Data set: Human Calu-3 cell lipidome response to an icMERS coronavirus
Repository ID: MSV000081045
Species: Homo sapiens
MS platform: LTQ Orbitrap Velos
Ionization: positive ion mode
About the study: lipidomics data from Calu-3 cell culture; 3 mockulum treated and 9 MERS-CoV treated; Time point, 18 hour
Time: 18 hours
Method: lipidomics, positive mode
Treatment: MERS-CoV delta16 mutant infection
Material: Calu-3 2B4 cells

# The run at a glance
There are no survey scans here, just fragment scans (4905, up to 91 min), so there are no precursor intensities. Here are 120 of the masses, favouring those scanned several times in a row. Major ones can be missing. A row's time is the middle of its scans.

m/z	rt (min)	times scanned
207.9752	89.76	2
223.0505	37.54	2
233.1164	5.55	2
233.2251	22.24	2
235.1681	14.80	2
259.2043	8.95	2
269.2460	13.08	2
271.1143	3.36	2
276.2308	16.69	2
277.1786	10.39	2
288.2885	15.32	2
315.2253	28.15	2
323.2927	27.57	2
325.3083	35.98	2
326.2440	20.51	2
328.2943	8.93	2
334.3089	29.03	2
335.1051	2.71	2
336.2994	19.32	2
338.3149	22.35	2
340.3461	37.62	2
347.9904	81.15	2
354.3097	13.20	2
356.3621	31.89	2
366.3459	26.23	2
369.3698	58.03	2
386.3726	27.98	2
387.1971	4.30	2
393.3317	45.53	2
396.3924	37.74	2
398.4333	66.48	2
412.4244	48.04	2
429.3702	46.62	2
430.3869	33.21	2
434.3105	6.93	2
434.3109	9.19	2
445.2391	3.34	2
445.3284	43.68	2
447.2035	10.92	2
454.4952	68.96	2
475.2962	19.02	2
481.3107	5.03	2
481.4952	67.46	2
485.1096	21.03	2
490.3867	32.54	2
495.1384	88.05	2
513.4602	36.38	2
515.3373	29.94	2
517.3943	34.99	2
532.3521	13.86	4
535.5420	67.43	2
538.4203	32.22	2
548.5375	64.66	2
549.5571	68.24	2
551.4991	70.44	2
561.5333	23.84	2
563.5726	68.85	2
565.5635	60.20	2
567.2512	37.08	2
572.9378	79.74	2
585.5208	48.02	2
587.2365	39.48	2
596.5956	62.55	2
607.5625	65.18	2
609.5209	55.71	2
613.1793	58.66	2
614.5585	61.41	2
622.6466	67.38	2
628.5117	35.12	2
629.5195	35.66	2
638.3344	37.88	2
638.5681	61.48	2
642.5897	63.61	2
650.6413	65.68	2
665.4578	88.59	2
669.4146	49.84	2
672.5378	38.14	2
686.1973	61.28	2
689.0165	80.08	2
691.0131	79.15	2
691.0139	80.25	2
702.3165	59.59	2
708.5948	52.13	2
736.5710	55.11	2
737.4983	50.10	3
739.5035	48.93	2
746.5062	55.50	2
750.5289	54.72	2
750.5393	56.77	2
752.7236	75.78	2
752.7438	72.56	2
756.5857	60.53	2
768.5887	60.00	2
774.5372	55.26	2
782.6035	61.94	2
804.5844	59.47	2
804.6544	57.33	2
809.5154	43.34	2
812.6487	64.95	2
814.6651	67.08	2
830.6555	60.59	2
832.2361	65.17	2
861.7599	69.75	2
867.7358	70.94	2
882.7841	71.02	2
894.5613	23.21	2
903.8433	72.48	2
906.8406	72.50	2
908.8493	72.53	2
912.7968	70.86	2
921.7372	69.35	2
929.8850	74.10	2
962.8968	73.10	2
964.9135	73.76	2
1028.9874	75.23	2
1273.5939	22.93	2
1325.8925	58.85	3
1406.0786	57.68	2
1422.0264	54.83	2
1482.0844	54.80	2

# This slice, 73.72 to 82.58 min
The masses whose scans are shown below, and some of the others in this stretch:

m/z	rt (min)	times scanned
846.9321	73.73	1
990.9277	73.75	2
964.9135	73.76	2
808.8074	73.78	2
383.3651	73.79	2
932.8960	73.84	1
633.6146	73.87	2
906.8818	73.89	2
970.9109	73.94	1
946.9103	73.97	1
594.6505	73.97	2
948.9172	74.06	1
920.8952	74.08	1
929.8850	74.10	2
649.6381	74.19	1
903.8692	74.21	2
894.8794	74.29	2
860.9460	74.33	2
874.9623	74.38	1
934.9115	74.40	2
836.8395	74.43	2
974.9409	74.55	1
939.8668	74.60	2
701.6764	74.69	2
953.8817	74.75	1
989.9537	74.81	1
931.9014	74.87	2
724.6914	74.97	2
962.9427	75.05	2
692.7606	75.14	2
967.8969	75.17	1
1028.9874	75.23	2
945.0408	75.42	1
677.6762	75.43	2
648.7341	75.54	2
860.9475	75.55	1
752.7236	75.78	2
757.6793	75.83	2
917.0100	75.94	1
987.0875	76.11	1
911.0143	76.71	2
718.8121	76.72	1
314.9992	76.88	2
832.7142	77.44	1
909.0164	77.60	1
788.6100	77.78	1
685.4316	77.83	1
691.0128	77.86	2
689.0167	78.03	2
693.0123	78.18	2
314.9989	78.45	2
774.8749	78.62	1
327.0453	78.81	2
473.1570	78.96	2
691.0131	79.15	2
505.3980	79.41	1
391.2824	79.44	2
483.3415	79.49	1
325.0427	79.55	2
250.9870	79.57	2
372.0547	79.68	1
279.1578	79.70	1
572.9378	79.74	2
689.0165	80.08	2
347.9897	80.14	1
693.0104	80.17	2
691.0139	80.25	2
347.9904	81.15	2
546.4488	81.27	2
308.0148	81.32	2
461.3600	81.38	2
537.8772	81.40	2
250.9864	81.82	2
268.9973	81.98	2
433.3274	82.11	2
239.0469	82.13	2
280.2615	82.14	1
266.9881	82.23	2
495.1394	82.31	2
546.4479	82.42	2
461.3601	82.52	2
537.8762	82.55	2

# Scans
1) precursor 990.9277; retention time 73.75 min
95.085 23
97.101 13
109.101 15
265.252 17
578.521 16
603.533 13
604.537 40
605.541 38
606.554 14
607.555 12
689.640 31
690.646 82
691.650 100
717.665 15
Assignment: Ion formula probably C63H122NO6+. The selected precursor is its M+2 isotope peak.

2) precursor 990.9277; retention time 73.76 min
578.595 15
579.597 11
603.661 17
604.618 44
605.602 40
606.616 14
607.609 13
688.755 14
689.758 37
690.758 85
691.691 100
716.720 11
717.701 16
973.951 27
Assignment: Ion formula probably C63H122NO6+. The selected precursor is its M+2 isotope peak.

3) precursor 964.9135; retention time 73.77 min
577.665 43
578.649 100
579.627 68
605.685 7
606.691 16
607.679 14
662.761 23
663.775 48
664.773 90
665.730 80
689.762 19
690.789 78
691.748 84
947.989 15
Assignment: Ion formula probably C61H120NO6+. The selected precursor is its M+2 isotope peak.

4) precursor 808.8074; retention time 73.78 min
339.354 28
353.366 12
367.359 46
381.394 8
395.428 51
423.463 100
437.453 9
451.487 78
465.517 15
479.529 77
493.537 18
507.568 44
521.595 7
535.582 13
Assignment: Ion formula probably C52H106NO4+. This scan alone may not settle the call.

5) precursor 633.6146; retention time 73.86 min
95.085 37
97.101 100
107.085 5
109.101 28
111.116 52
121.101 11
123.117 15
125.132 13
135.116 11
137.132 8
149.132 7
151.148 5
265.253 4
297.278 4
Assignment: Formula candidates: C42H81O3+, score 0.87. If right, neutral C42H80O3, [M+H]+. Assuming C42H81O3+: peaks explained: 297.278 C19H37O2+, 265.253 C18H33O+, 151.148 C11H19+, 149.132 C11H17+, 137.132 C10H17+, 135.116 C10H15+, 125.132 C9H17+, 123.117 C9H15+, 121.101 C9H13+, 111.116 C8H15+, 109.101 C8H13+, 107.085 C8H11+, 97.101 C7H13+, 95.085 C7H11+.

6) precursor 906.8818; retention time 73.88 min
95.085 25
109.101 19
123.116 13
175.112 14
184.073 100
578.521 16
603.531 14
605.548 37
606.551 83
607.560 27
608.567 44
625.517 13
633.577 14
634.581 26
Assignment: By mass alone: 123.116 C9H15+, 109.101 C8H13+, 95.085 C7H11+.

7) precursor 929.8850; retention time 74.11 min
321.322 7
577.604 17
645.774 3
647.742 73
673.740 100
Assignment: Ion formula probably C61H117O5+. This scan alone may not settle the call.

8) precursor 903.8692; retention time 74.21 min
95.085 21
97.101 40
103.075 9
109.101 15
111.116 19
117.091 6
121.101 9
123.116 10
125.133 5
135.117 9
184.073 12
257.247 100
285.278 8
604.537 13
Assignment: Ion formula probably C59H115O5+.
Peaks:
- 95.085: C7H11+
- 97.101: C7H13+
- 103.075: C5H11O2+
- 109.101: C8H13+
- 111.116: C8H15+
- 117.091: C6H13O2+
- 121.101: C9H13+
- 123.116: C9H15+
- 125.133: C9H17+
- 135.117: C10H15+
- 257.247: C16H33O2+
- 285.278: C18H37O2+

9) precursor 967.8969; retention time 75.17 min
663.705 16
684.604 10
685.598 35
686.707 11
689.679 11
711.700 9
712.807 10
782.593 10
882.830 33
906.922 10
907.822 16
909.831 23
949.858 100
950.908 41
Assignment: Ion formula probably C62H120NaO5+. This ion alone may not settle the call.

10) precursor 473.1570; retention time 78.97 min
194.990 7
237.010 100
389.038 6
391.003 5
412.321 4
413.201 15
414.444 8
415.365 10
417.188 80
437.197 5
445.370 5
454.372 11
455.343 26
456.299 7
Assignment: No confident match or formula.

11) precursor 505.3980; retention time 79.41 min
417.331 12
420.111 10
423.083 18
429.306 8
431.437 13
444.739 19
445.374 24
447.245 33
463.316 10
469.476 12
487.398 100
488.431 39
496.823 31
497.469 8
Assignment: Ion formula probably C30H53N2O4+. This scan alone may not settle the call. Much of the strong signal is not assigned to this ion.

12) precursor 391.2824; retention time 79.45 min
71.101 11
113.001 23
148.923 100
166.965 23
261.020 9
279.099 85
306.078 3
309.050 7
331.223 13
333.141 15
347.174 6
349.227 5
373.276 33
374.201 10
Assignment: Ion formula probably C24H39O4+. This scan alone may not settle the call. Much of the strong signal is not assigned to this ion.

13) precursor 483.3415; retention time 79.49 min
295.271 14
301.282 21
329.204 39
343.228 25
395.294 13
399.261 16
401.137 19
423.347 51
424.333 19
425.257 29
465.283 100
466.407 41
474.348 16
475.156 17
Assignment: Ion formula probably C29H48NaO4+. This scan alone may not settle the call.

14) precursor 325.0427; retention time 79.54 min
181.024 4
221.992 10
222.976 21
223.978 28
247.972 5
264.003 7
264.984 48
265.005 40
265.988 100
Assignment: Probably not a sample metabolite as such: calcium adduct ion, CaC16H15NO2S+.

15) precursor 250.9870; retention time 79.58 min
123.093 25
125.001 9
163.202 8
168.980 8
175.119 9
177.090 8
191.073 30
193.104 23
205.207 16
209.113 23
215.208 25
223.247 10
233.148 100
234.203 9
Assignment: Likely inorganic or metal-containing ion. This scan alone may not settle the call.

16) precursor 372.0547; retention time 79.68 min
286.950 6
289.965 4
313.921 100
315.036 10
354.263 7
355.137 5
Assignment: Likely inorganic or metal-containing ion. This scan alone may not settle the call.

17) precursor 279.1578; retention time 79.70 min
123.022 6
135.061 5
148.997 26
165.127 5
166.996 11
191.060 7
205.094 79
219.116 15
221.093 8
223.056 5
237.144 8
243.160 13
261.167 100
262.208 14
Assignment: Ion formula probably C16H23O4+. This scan alone may not settle the call. Much of the strong signal is not assigned to this ion.

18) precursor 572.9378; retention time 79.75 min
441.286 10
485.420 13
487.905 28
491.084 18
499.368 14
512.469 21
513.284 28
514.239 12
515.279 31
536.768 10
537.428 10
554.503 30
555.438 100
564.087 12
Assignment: Likely inorganic or metal-containing ion. This scan alone may not settle the call.

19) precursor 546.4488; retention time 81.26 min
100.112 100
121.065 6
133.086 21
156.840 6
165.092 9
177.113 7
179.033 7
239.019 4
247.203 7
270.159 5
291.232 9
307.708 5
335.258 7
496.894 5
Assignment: Ion formula probably C34H60NO4+. This scan alone may not settle the call.
Peaks:
- 100.112: C6H14N+
- 121.065: C8H9O+
- 165.092: C10H13O2+
- 179.033: C9H7O4+
- 291.232: C19H31O2+
- 335.258: C21H35O3+

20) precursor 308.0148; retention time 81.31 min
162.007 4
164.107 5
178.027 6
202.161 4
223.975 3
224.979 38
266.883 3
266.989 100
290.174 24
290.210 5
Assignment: Formula candidates: C9H11NO9P+, score 0.28.

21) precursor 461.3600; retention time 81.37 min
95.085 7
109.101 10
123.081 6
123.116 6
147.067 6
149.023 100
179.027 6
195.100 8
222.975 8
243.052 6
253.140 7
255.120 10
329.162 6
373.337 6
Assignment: Ion formula probably C29H49O4+. This scan alone may not settle the call.
Peaks:
- 95.085: C7H11+
- 109.101: C8H13+
- 123.081: C8H11O+
- 123.116: C9H15+
- 149.023: C8H5O3+

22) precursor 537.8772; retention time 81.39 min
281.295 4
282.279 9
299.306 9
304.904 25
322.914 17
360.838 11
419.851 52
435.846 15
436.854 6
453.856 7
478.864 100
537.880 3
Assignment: Likely inorganic or metal-containing ion.

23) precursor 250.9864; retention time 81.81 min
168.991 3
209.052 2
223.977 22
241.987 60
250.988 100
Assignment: Likely inorganic or metal-containing ion.

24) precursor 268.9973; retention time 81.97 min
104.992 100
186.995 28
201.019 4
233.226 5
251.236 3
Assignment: Probably not a sample metabolite as such: salt cluster ion, C6H9O6Na4+.

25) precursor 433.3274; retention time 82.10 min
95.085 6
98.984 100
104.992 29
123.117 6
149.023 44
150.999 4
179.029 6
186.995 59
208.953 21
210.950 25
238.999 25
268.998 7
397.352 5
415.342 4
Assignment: Ion formula probably C27H45O4+. This scan alone may not settle the call.

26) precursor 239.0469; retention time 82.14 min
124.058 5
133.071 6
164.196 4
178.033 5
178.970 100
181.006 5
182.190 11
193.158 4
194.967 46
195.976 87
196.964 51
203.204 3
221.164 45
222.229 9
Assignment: Likely inorganic or metal-containing ion.

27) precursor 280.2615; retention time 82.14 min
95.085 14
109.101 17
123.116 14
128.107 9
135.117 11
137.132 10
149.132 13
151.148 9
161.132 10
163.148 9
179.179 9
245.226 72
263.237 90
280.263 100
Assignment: Ion C18H34NO+, likely [M+H]+ of C18H33NO; structure open. Class: Fatty Acyls.
Peaks:
- 95.085: C7H11+
- 109.101: C8H13+
- 123.116: C9H15+
- 128.107: C7H14NO+
- 135.117: C10H15+
- 137.132: C10H17+
- 149.132: C11H17+
- 151.148: C11H19+
- 163.148: C12H19+
- 179.179: C13H23+
- 245.226: C18H29+
- 263.237: C18H31O+
- 280.263: C18H34NO+ (precursor)

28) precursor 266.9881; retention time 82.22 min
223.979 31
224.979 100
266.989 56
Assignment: Likely inorganic or metal-containing ion.

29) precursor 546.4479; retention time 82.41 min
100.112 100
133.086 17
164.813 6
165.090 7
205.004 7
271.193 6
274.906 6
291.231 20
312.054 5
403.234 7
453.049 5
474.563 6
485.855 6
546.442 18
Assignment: Ion formula probably C34H60NO4+. This scan alone may not settle the call.
Peaks:
- 100.112: C6H14N+
- 165.090: C10H13O2+
- 291.231: C19H31O2+

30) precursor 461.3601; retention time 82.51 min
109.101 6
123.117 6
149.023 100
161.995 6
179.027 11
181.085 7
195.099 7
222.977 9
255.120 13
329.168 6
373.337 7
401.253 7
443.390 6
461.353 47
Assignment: Ion formula probably C29H49O4+.
Peaks:
- 109.101: C8H13+
- 123.117: C9H15+
- 149.023: C8H5O3+
- 181.085: C10H13O3+
Candidates for C29H48O4 [M+H]+, with the chance of each:
- 1-O-decyl 2-O-undecyl benzene-1,2-dicarboxylate, CCCCCCCCCCCOC(=O)c1ccccc1C(=O)OCCCCCCCCCC 0.13
- 1-O-decyl 2-O-(9-methyldecyl) benzene-1,2-dicarboxylate, CCCCCCCCCCOC(=O)c1ccccc1C(=O)OCCCCCCCCC(C)C 0.05
- 1-O-hexadecyl 2-O-(3-methylbutyl) benzene-1,2-dicarboxylate, CCCCCCCCCCCCCCCCOC(=O)c1ccccc1C(=O)OCCC(C)C 0.03
- other 0.79

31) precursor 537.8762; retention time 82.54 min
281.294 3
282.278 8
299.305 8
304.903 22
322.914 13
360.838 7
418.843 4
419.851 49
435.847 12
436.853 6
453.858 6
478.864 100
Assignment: Likely inorganic or metal-containing ion.

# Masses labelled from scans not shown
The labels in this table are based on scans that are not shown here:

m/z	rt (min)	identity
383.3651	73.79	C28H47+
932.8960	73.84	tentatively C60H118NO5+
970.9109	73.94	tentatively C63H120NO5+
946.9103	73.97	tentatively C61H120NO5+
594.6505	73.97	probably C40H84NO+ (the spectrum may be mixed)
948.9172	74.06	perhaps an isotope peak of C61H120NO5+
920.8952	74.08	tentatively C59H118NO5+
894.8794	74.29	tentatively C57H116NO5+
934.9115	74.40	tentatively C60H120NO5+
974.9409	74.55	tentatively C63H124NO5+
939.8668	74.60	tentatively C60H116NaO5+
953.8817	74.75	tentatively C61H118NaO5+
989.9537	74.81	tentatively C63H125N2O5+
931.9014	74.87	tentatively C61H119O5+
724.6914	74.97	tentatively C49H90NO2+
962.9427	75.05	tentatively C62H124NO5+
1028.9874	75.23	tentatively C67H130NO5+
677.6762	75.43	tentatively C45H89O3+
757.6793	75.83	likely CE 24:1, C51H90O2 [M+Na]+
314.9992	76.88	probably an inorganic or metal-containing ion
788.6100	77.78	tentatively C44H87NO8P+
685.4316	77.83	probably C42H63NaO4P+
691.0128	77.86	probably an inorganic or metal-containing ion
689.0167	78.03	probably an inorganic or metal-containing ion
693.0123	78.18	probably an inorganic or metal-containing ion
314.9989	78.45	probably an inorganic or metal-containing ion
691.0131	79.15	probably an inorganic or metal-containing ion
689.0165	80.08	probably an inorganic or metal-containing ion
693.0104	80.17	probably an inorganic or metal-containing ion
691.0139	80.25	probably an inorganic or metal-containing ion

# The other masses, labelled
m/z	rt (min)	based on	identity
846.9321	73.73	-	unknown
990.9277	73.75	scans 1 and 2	perhaps an isotope peak of C63H122NO6+
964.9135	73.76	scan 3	perhaps an isotope peak of C61H120NO6+
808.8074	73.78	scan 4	tentatively C52H106NO4+
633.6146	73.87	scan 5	unknown
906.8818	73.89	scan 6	unknown
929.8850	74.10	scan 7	tentatively C61H117O5+
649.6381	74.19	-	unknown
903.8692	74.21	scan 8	tentatively C59H115O5+
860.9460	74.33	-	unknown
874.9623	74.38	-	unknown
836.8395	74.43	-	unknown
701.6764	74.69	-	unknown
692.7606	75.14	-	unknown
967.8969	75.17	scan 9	tentatively C62H120NaO5+
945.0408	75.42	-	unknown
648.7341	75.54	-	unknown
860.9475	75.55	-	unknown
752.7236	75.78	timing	probably [M+NH4]+ of the molecule that gives 757.6793 (likely CE 24:1)
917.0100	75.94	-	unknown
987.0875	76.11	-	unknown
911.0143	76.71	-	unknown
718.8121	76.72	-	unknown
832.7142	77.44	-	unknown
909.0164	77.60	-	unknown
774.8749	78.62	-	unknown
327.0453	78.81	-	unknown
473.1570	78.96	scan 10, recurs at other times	unknown (perhaps background, or a peak's tail)
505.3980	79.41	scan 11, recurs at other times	tentatively C30H53N2O4+ (the spectrum may be mixed) (perhaps background, or a peak's tail)
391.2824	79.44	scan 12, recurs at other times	tentatively C24H39O4+ (the spectrum may be mixed) (perhaps background, or a peak's tail)
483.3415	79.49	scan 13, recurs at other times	tentatively C29H48NaO4+ (perhaps background, or a peak's tail)
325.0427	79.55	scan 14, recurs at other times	probably a calcium adduct ion (perhaps background, or a peak's tail)
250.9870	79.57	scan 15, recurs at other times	probably an inorganic or metal-containing ion (perhaps background, or a peak's tail)
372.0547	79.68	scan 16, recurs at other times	probably an inorganic or metal-containing ion (perhaps background, or a peak's tail)
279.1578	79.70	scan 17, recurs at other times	tentatively C16H23O4+ (the spectrum may be mixed) (perhaps background, or a peak's tail)
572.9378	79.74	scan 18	probably an inorganic or metal-containing ion
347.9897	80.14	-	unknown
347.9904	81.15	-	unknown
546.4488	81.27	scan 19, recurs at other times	tentatively C34H60NO4+ (perhaps background, or a peak's tail)
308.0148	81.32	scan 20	unknown
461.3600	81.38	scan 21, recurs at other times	tentatively C29H49O4+ (perhaps background, or a peak's tail)
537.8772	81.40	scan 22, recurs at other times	probably an inorganic or metal-containing ion (perhaps background, or a peak's tail)
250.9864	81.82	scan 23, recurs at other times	probably an inorganic or metal-containing ion (perhaps background, or a peak's tail)
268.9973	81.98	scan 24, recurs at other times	probably a salt cluster ion (perhaps background, or a peak's tail)
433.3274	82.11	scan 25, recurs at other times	tentatively C27H45O4+ (perhaps background, or a peak's tail)
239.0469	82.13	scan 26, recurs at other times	probably an inorganic or metal-containing ion (perhaps background, or a peak's tail)
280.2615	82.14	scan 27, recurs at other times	probably C18H33NO [M+H]+ (perhaps background, or a peak's tail)
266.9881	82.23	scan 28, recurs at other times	probably an inorganic or metal-containing ion (perhaps background, or a peak's tail)
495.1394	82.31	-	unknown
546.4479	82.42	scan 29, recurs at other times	tentatively C34H60NO4+ (perhaps background, or a peak's tail)
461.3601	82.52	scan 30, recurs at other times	tentatively C29H49O4+ (perhaps background, or a peak's tail)
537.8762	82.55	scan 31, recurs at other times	probably an inorganic or metal-containing ion (perhaps background, or a peak's tail)

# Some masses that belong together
- At 75.83 min, 2 masses probably come from one molecule, likely CE 24:1 (C51H90O2): 757.6793 [M+Na]+ and 752.7236 [M+NH4]+.